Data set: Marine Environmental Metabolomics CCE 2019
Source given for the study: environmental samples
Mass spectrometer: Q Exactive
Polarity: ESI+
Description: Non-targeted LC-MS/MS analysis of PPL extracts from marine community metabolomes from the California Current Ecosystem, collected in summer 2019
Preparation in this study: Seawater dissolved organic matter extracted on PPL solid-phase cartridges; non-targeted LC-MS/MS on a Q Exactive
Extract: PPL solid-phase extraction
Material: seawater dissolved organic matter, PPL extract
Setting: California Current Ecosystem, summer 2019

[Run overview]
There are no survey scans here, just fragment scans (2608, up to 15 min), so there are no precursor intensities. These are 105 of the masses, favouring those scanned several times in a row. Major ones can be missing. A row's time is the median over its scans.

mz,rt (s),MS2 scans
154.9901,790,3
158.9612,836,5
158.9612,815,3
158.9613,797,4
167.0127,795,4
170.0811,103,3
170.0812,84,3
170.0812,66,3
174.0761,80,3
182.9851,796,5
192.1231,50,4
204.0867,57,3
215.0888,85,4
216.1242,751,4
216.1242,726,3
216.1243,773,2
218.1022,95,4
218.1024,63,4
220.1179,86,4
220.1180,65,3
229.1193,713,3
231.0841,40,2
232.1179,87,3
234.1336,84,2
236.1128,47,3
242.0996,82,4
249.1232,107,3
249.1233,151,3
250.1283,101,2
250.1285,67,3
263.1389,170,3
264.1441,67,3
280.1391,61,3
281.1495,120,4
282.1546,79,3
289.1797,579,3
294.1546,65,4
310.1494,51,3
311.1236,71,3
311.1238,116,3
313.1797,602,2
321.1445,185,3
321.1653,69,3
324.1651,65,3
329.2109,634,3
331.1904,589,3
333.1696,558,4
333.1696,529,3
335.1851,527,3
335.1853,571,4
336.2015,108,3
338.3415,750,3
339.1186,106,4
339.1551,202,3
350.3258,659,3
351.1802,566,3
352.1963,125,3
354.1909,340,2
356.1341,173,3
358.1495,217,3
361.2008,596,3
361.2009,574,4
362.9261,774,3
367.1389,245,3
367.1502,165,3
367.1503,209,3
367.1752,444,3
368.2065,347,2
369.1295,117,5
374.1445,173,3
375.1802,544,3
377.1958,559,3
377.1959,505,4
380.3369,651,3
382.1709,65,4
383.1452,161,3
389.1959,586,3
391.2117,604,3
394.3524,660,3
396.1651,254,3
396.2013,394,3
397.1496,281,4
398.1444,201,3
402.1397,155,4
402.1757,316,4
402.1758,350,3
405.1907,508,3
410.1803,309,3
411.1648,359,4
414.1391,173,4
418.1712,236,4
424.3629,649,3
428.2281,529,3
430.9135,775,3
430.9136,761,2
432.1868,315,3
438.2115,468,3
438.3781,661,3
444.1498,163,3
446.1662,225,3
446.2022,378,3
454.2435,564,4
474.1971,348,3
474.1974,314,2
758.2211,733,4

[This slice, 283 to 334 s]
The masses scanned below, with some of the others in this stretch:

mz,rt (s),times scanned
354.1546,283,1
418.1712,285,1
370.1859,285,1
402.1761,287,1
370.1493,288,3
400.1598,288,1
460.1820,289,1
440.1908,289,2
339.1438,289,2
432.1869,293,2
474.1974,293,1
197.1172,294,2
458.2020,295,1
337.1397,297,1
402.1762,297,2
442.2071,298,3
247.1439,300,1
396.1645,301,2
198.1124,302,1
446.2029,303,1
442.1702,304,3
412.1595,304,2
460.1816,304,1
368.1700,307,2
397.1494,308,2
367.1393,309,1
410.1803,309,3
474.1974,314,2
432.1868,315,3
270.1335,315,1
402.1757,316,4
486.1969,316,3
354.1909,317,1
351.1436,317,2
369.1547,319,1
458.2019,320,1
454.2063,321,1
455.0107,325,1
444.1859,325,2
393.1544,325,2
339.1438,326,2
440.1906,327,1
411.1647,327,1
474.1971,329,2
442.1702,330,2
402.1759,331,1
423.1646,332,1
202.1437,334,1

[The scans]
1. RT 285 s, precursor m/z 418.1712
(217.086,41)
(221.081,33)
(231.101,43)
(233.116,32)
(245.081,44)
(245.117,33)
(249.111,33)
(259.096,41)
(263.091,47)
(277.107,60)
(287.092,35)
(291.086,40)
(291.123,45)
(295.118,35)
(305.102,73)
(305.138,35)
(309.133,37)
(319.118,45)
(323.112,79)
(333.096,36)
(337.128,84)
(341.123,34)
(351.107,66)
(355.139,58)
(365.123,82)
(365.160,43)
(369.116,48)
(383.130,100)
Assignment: C18H28NO10+; most likely C18H24O10 as [M+NH4]+. No structure assigned. Estimated probability 0.93.
Peaks:
m/z 217.086 C13H13O3+
m/z 221.081 C12H13O4+
m/z 245.117 C15H17O3+
m/z 259.096 C15H15O4+
m/z 277.107 C15H17O5+
m/z 287.092 C16H15O5+
m/z 291.086 C15H15O6+
m/z 291.123 C16H19O5+
m/z 295.118 C15H19O6+
m/z 305.102 C16H17O6+
m/z 305.138 C17H21O5+
m/z 309.133 C16H21O6+
m/z 319.118 C17H19O6+
m/z 323.112 C16H19O7+
m/z 337.128 C17H21O7+
m/z 351.107 C17H19O8+
m/z 355.139 C17H23O8+ (loss of CH5NO2)

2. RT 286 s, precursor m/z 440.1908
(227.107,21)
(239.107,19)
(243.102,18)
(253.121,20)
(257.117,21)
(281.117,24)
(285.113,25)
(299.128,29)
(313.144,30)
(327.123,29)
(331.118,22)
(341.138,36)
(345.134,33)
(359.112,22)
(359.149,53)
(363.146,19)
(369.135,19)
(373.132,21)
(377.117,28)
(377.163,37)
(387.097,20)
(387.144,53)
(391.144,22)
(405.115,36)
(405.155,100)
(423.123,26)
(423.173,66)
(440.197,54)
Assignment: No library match. No confident formula. Mass differences fit H2O + NH3 to 405.155.

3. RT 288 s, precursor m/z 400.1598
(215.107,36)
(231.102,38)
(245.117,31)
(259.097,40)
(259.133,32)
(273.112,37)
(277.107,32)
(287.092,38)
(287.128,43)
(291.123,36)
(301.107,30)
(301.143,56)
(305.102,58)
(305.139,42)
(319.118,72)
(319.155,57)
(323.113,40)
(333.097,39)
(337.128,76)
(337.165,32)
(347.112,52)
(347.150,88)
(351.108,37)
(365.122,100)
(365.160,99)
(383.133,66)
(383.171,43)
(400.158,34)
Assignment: C18H26NO9+; most likely C18H22O9 as [M+NH4]+. No structure assigned. Estimated probability 0.99.
Peaks:
m/z 215.107 C14H15O2+
m/z 231.102 C14H15O3+
m/z 245.117 C15H17O3+
m/z 259.097 C15H15O4+
m/z 259.133 C16H19O3+
m/z 273.112 C16H17O4+
m/z 277.107 C15H17O5+
m/z 287.092 C16H15O5+
m/z 287.128 C17H19O4+
m/z 291.123 C16H19O5+
m/z 301.107 C17H17O5+
m/z 305.102 C16H17O6+
m/z 305.139 C17H21O5+ (loss of CH5NO4)
m/z 319.118 C17H19O6+
m/z 323.113 C16H19O7+ (loss of C2H7NO2)
m/z 333.097 C17H17O7+
m/z 337.128 C17H21O7+ (loss of CH5NO2)
m/z 347.112 C18H19O7+ (loss of 2 H2O + NH3)
m/z 351.108 C17H19O8+
m/z 383.133 C18H23O9+ (loss of NH3)
m/z 400.158 C18H26NO9+ (precursor)

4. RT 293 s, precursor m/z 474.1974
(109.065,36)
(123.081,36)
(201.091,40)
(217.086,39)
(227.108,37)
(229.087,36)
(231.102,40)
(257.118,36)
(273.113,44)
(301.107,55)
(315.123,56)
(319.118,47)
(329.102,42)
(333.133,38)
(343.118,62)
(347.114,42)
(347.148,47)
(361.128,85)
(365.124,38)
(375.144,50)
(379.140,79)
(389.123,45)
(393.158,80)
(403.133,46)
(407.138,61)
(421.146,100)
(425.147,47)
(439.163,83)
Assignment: C21H32NO11+; most likely C21H28O11 as [M+NH4]+. No structure assigned. Estimated probability 0.89.
Peaks:
m/z 109.065 C7H9O+
m/z 123.081 C8H11O+
m/z 201.091 C13H13O2+
m/z 217.086 C13H13O3+
m/z 229.087 C14H13O3+
m/z 231.102 C14H15O3+
m/z 257.118 C16H17O3+
m/z 315.123 C18H19O5+
m/z 329.102 C18H17O6+
m/z 333.133 C18H21O6+
m/z 343.118 C19H19O6+
m/z 347.114 C18H19O7+
m/z 361.128 C19H21O7+
m/z 365.124 C18H21O8+
m/z 375.144 C20H23O7+
m/z 379.140 C19H23O8+
m/z 389.123 C20H21O8+

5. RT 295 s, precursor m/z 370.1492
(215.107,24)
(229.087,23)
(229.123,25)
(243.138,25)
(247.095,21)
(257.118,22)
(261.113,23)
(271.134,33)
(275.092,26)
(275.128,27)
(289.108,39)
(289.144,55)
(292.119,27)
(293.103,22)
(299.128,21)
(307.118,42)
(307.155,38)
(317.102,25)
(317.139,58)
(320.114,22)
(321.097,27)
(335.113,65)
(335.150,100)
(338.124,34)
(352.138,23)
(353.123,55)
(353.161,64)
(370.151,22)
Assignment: The ion is C17H24NO8+. Estimated probability 0.99.
Peaks:
m/z 215.107 C14H15O2+
m/z 229.087 C14H13O3+
m/z 229.123 C15H17O2+
m/z 243.138 C16H19O2+
m/z 257.118 C16H17O3+
m/z 261.113 C15H17O4+
m/z 275.092 C15H15O5+
m/z 275.128 C16H19O4+ (loss of CH5NO4)
m/z 289.108 C16H17O5+
m/z 292.119 C15H18NO5+ (loss of C2H6O3)
m/z 293.103 C15H17O6+ (loss of C2H7NO2)
m/z 307.118 C16H19O6+ (loss of CH5NO2)
m/z 317.102 C17H17O6+ (loss of 2 H2O + NH3)
m/z 320.114 C16H18NO6+
m/z 321.097 C16H17O7+
m/z 335.113 C17H19O7+ (loss of H2O + NH3)
m/z 338.124 C16H20NO7+ (loss of CH4O)
m/z 353.123 C17H21O8+ (loss of NH3)
m/z 370.151 C17H24NO8+ (precursor)

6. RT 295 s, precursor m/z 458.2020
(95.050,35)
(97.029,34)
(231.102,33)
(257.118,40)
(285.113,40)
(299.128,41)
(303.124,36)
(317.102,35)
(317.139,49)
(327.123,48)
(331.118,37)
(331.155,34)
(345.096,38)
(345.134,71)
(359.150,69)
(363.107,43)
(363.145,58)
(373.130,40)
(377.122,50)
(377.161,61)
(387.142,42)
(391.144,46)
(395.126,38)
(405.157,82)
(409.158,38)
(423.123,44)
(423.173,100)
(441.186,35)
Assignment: The ion is C21H32NO10+. Estimated probability 0.99.
Peaks:
m/z 95.050 C6H7O+
m/z 97.029 C5H5O2+
m/z 231.102 C14H15O3+
m/z 299.128 C18H19O4+
m/z 317.139 C18H21O5+
m/z 327.123 C19H19O5+
m/z 331.118 C18H19O6+
m/z 331.155 C19H23O5+
m/z 345.134 C19H21O6+
m/z 359.150 C20H23O6+
m/z 363.107 C18H19O8+
m/z 363.145 C19H23O7+
m/z 373.130 C20H21O7+
m/z 377.161 C20H25O7+

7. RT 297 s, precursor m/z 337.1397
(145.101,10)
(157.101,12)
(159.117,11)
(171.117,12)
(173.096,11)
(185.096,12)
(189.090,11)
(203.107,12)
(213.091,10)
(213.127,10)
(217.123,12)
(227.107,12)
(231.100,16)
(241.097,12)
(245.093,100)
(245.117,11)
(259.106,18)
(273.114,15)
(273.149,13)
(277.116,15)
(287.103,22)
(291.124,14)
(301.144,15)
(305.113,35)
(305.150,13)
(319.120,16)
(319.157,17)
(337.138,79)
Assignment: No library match. Candidate ion formulas, none certain: C16H21N2O6+ 0.12. Fragments with one fitting formula: 171.117 C13H15+, 157.101 C12H13+, 145.101 C11H13+.

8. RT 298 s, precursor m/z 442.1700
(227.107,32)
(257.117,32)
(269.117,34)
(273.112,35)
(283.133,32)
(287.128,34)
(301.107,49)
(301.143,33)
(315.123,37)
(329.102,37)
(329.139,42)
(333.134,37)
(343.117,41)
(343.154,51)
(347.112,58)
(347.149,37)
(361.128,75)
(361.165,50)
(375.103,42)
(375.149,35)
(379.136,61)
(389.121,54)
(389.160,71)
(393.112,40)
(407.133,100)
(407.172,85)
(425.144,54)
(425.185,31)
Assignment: C20H28NO10+; most likely C20H24O10 as [M+NH4]+. No structure assigned.

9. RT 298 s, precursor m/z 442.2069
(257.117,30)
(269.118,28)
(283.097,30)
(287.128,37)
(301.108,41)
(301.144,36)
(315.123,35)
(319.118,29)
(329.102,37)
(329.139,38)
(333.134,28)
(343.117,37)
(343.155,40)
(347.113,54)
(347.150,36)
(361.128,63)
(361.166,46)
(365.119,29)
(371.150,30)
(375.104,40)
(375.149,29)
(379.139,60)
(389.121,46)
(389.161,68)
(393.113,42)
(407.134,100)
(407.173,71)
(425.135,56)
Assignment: C21H32NO9+; most likely C21H28O9 as [M+NH4]+. No structure assigned. Estimated probability 0.91.
Peaks:
m/z 301.144 C18H21O4+
m/z 315.123 C18H19O5+
m/z 329.102 C18H17O6+
m/z 329.139 C19H21O5+
m/z 333.134 C18H21O6+
m/z 343.117 C19H19O6+
m/z 343.155 C20H23O5+
m/z 347.113 C18H19O7+
m/z 347.150 C19H23O6+
m/z 361.128 C19H21O7+
m/z 361.166 C20H25O6+
m/z 371.150 C21H23O6+
m/z 379.139 C19H23O8+
m/z 389.161 C21H25O7+ (loss of 2 H2O + NH3)
m/z 407.173 C21H27O8+ (loss of H2O + NH3)

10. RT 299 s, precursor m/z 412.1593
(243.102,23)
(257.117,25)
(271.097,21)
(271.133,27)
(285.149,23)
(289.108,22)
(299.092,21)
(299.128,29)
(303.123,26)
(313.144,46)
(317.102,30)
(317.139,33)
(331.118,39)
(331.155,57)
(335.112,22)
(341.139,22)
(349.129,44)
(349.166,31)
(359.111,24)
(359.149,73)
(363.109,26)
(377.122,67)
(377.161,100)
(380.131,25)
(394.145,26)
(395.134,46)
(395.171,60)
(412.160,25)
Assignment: C19H26NO9+; most likely C19H22O9 as [M+NH4]+. No structure assigned. Estimated probability 0.88.
Peaks:
m/z 243.102 C15H15O3+
m/z 271.097 C16H15O4+
m/z 271.133 C17H19O3+
m/z 285.149 C18H21O3+
m/z 289.108 C16H17O5+
m/z 299.092 C17H15O5+
m/z 299.128 C18H19O4+
m/z 303.123 C17H19O5+
m/z 317.102 C17H17O6+
m/z 317.139 C18H21O5+ (loss of CH5NO4)
m/z 331.118 C18H19O6+
m/z 349.129 C18H21O7+ (loss of CH5NO2)
m/z 363.109 C18H19O8+
m/z 395.134 C19H23O9+ (loss of NH3)
m/z 412.160 C19H26NO9+ (precursor)

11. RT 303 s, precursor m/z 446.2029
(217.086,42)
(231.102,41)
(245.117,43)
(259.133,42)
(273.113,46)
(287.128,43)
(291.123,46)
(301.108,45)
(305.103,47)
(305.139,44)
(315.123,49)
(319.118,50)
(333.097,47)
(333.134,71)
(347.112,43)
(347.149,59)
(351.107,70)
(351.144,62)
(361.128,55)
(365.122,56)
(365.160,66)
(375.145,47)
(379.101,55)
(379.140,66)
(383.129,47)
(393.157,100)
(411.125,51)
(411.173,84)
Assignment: C20H32NO10+; most likely C20H28O10 as [M+NH4]+. No structure assigned. Estimated probability 0.88.
Peaks:
m/z 217.086 C13H13O3+
m/z 231.102 C14H15O3+
m/z 287.128 C17H19O4+
m/z 301.108 C17H17O5+
m/z 305.139 C17H21O5+
m/z 315.123 C18H19O5+
m/z 319.118 C17H19O6+
m/z 333.097 C17H17O7+
m/z 333.134 C18H21O6+
m/z 347.112 C18H19O7+
m/z 347.149 C19H23O6+
m/z 351.107 C17H19O8+
m/z 351.144 C18H23O7+
m/z 361.128 C19H21O7+
m/z 365.160 C19H25O7+
m/z 375.145 C20H23O7+
m/z 379.140 C19H23O8+

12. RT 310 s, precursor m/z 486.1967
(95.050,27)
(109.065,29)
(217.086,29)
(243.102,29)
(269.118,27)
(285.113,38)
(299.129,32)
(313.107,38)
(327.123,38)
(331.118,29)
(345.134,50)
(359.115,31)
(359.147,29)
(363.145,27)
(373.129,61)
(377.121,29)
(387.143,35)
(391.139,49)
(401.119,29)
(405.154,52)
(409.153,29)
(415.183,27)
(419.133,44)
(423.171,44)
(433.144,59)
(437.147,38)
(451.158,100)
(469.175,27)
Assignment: C22H32NO11+; most likely C22H28O11 as [M+NH4]+. No structure assigned.

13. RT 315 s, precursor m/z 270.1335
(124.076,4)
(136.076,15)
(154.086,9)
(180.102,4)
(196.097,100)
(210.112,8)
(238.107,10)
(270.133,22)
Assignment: The ion is C13H20NO5+. Estimated probability 1.00.
Peaks:
m/z 124.076 C7H10NO+
m/z 136.076 C8H10NO+
m/z 154.086 C8H12NO2+
m/z 180.102 C10H14NO2+ (loss of C3H6O3)
m/z 196.097 C10H14NO3+ (loss of C3H6O2)
m/z 210.112 C11H16NO3+ (loss of C2H4O2)
m/z 238.107 C12H16NO4+ (loss of CH4O)
m/z 270.133 C13H20NO5+ (precursor)

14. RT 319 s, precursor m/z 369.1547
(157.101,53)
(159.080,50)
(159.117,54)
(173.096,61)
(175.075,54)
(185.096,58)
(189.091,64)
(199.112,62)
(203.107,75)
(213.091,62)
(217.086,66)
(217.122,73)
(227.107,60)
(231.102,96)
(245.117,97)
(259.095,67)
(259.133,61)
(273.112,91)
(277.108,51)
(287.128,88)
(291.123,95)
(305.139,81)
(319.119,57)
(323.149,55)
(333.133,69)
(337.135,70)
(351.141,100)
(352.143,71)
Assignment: C18H25O8+; most likely C18H24O8 as [M+H]+. No structure assigned. Estimated probability 0.90.
Peaks:
m/z 157.101 C12H13+
m/z 159.080 C11H11O+
m/z 159.117 C12H15+
m/z 175.075 C11H11O2+
m/z 185.096 C13H13O+
m/z 189.091 C12H13O2+
m/z 199.112 C14H15O+
m/z 203.107 C13H15O2+
m/z 217.086 C13H13O3+
m/z 217.122 C14H17O2+
m/z 227.107 C15H15O2+
m/z 231.102 C14H15O3+
m/z 259.133 C16H19O3+
m/z 273.112 C16H17O4+
m/z 277.108 C15H17O5+ (loss of C3H8O3)
m/z 287.128 C17H19O4+
m/z 291.123 C16H19O5+ (loss of C2H6O3)
m/z 305.139 C17H21O5+ (loss of CH2O2 + H2O)
m/z 319.119 C17H19O6+
m/z 323.149 C17H23O6+ (loss of CH2O2)
m/z 333.133 C18H21O6+ (loss of 2 H2O)

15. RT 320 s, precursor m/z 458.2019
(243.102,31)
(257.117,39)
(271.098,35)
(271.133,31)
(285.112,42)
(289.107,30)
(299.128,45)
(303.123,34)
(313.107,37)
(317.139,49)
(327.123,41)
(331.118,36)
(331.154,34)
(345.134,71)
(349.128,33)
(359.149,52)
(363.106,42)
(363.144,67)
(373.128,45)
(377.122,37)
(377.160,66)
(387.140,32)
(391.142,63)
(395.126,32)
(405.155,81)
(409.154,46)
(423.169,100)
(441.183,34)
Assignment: C21H32NO10+; most likely C21H28O10 as [M+NH4]+. No structure assigned. Estimated probability 0.95.
Peaks:
m/z 243.102 C15H15O3+
m/z 299.128 C18H19O4+
m/z 313.107 C18H17O5+
m/z 317.139 C18H21O5+
m/z 327.123 C19H19O5+
m/z 331.118 C18H19O6+
m/z 331.154 C19H23O5+
m/z 345.134 C19H21O6+
m/z 349.128 C18H21O7+
m/z 359.149 C20H23O6+
m/z 363.144 C19H23O7+
m/z 373.128 C20H21O7+
m/z 377.160 C20H25O7+
m/z 405.155 C21H25O8+ (loss of 2 H2O + NH3)

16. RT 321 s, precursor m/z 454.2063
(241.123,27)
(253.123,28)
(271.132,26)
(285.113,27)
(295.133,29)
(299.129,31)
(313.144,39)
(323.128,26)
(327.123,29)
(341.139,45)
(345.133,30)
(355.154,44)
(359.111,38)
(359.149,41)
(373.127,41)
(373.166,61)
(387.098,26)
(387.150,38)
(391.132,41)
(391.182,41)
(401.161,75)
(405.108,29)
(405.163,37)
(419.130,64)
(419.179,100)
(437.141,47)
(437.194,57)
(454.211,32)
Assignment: Tentative composition C22H32NO9+. Another ion of the same compound would help confirm this.

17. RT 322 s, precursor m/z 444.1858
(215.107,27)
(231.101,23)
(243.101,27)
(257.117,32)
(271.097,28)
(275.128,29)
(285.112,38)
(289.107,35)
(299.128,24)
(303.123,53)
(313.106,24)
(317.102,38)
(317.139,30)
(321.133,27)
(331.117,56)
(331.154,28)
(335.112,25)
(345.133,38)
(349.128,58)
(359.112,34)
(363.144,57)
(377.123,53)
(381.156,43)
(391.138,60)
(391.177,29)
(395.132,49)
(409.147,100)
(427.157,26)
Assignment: C20H30NO10+; most likely C20H26O10 as [M+NH4]+. No structure assigned. Estimated probability 0.97.
Peaks:
m/z 215.107 C14H15O2+
m/z 231.101 C14H15O3+
m/z 243.101 C15H15O3+
m/z 275.128 C16H19O4+
m/z 285.112 C17H17O4+
m/z 299.128 C18H19O4+
m/z 303.123 C17H19O5+
m/z 317.102 C17H17O6+
m/z 317.139 C18H21O5+
m/z 321.133 C17H21O6+
m/z 331.117 C18H19O6+
m/z 331.154 C19H23O5+
m/z 345.133 C19H21O6+
m/z 359.112 C19H19O7+
m/z 363.144 C19H23O7+
m/z 381.156 C19H25O8+ (loss of CH5NO2)

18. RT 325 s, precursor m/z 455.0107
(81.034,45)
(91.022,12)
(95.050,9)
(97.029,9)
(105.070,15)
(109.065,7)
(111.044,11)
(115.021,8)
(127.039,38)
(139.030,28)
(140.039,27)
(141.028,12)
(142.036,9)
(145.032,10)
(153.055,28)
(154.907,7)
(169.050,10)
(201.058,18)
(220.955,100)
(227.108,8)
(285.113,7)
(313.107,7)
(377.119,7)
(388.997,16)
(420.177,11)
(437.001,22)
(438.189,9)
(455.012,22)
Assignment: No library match. No confident formula. Mass differences fit H2O to 437.001. Fragments with one fitting formula: 153.055 C8H9O3+, 127.039 C6H7O3+, 111.044 C6H7O2+, 109.065 C7H9O+, 105.070 C8H9+, 97.029 C5H5O2+, 95.050 C6H7O+, 81.034 C5H5O+.

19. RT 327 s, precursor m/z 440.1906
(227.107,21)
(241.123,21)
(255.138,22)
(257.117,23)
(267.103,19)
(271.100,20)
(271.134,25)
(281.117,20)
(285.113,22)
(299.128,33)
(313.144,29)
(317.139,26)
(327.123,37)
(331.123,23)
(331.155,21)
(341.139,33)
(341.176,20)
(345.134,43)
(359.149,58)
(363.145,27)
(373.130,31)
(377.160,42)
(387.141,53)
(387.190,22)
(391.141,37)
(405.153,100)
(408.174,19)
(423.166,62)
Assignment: The ion is C21H30NO9+. Estimated probability 0.99.
Peaks:
m/z 227.107 C15H15O2+
m/z 241.123 C16H17O2+
m/z 255.138 C17H19O2+
m/z 257.117 C16H17O3+
m/z 271.134 C17H19O3+
m/z 281.117 C18H17O3+
m/z 299.128 C18H19O4+
m/z 313.144 C19H21O4+
m/z 317.139 C18H21O5+
m/z 327.123 C19H19O5+
m/z 331.155 C19H23O5+
m/z 341.139 C20H21O5+
m/z 345.134 C19H21O6+
m/z 359.149 C20H23O6+
m/z 363.145 C19H23O7+ (loss of C2H7NO2)
m/z 373.130 C20H21O7+
m/z 377.160 C20H25O7+ (loss of CH5NO2)
m/z 387.190 C18H29NO8+•
m/z 391.141 C20H23O8+
m/z 423.166 C21H27O9+ (loss of NH3)

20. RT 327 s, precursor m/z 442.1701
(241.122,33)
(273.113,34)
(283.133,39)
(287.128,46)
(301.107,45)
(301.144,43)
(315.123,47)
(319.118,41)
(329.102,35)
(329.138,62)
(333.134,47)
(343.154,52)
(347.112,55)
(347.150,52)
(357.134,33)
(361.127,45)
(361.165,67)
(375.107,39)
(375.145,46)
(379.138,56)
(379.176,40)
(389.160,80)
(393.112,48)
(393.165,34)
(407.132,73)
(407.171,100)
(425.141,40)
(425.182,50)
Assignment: C20H28NO10+; most likely C20H24O10 as [M+NH4]+. No structure assigned.

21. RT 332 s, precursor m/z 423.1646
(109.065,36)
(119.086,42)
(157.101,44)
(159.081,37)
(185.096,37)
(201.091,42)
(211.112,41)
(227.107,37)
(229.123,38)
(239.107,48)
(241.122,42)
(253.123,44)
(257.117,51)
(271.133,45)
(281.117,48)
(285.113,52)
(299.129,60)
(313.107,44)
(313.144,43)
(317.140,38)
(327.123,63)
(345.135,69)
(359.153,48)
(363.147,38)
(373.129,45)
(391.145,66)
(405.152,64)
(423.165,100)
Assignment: The ion is C21H27O9+. Estimated probability 1.00.
Peaks:
m/z 109.065 C7H9O+
m/z 119.086 C9H11+
m/z 157.101 C12H13+
m/z 159.081 C11H11O+
m/z 185.096 C13H13O+
m/z 201.091 C13H13O2+
m/z 211.112 C15H15O+
m/z 227.107 C15H15O2+
m/z 229.123 C15H17O2+
m/z 239.107 C16H15O2+
m/z 241.122 C16H17O2+
m/z 253.123 C17H17O2+
m/z 257.117 C16H17O3+
m/z 271.133 C17H19O3+
m/z 281.117 C18H17O3+
m/z 285.113 C17H17O4+
m/z 299.129 C18H19O4+
m/z 313.107 C18H17O5+
m/z 313.144 C19H21O4+
m/z 317.140 C18H21O5+
m/z 327.123 C19H19O5+
m/z 345.135 C19H21O6+ (loss of C2H6O3)
m/z 373.129 C20H21O7+
m/z 423.165 C21H27O9+ (precursor)

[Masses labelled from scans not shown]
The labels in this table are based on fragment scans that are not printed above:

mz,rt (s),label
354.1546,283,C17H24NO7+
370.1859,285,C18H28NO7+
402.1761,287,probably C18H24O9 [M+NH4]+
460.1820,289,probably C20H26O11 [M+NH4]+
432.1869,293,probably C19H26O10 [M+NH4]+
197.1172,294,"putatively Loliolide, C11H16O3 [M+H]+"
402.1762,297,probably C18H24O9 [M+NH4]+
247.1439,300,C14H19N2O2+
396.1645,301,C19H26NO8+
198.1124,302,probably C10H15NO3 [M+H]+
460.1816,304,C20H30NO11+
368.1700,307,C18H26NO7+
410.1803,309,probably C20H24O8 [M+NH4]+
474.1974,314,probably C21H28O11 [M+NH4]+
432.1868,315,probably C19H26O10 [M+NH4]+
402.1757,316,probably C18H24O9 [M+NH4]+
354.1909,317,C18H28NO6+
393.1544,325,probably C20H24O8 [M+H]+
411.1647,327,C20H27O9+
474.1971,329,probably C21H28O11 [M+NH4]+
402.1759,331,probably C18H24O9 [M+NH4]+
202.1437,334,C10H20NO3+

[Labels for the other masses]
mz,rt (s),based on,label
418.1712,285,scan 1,probably C18H24O10 [M+NH4]+
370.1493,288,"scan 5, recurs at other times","C17H24NO8+ (perhaps background, or a peak's tail)"
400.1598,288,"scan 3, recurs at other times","probably C18H22O9 [M+NH4]+ (perhaps background, or a peak's tail)"
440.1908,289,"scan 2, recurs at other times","unassigned (perhaps background, or a peak's tail)"
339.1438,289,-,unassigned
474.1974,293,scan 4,probably C21H28O11 [M+NH4]+
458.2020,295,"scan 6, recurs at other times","C21H32NO10+ (perhaps background, or a peak's tail)"
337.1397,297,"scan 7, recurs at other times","unassigned (perhaps background, or a peak's tail)"
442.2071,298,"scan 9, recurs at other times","probably C21H28O9 [M+NH4]+ (perhaps background, or a peak's tail)"
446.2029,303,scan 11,probably C20H28O10 [M+NH4]+
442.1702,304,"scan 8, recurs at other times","probably C20H24O10 [M+NH4]+ (perhaps background, or a peak's tail)"
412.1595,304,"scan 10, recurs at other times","probably C19H22O9 [M+NH4]+ (perhaps background, or a peak's tail)"
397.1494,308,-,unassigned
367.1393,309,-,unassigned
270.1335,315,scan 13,C13H20NO5+
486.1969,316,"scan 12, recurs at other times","probably C22H28O11 [M+NH4]+ (perhaps background, or a peak's tail)"
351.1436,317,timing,probably [M+H-H2O]+ of the molecule that gives 369.1547 (C18H24O8)
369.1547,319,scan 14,probably C18H24O8 [M+H]+
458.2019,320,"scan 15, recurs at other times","probably C21H28O10 [M+NH4]+ (perhaps background, or a peak's tail)"
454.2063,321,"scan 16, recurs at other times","tentatively C22H32NO9+ (perhaps background, or a peak's tail)"
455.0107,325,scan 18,unassigned
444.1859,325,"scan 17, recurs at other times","probably C20H26O10 [M+NH4]+ (perhaps background, or a peak's tail)"
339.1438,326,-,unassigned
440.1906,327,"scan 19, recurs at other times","C21H30NO9+ (perhaps background, or a peak's tail)"
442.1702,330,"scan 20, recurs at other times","probably C20H24O10 [M+NH4]+ (perhaps background, or a peak's tail)"
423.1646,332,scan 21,C21H27O9+

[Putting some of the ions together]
- At 319 s, 2 masses probably come from one molecule, C18H24O8: 369.1547 [M+H]+ and 351.1436 [M+H-H2O]+.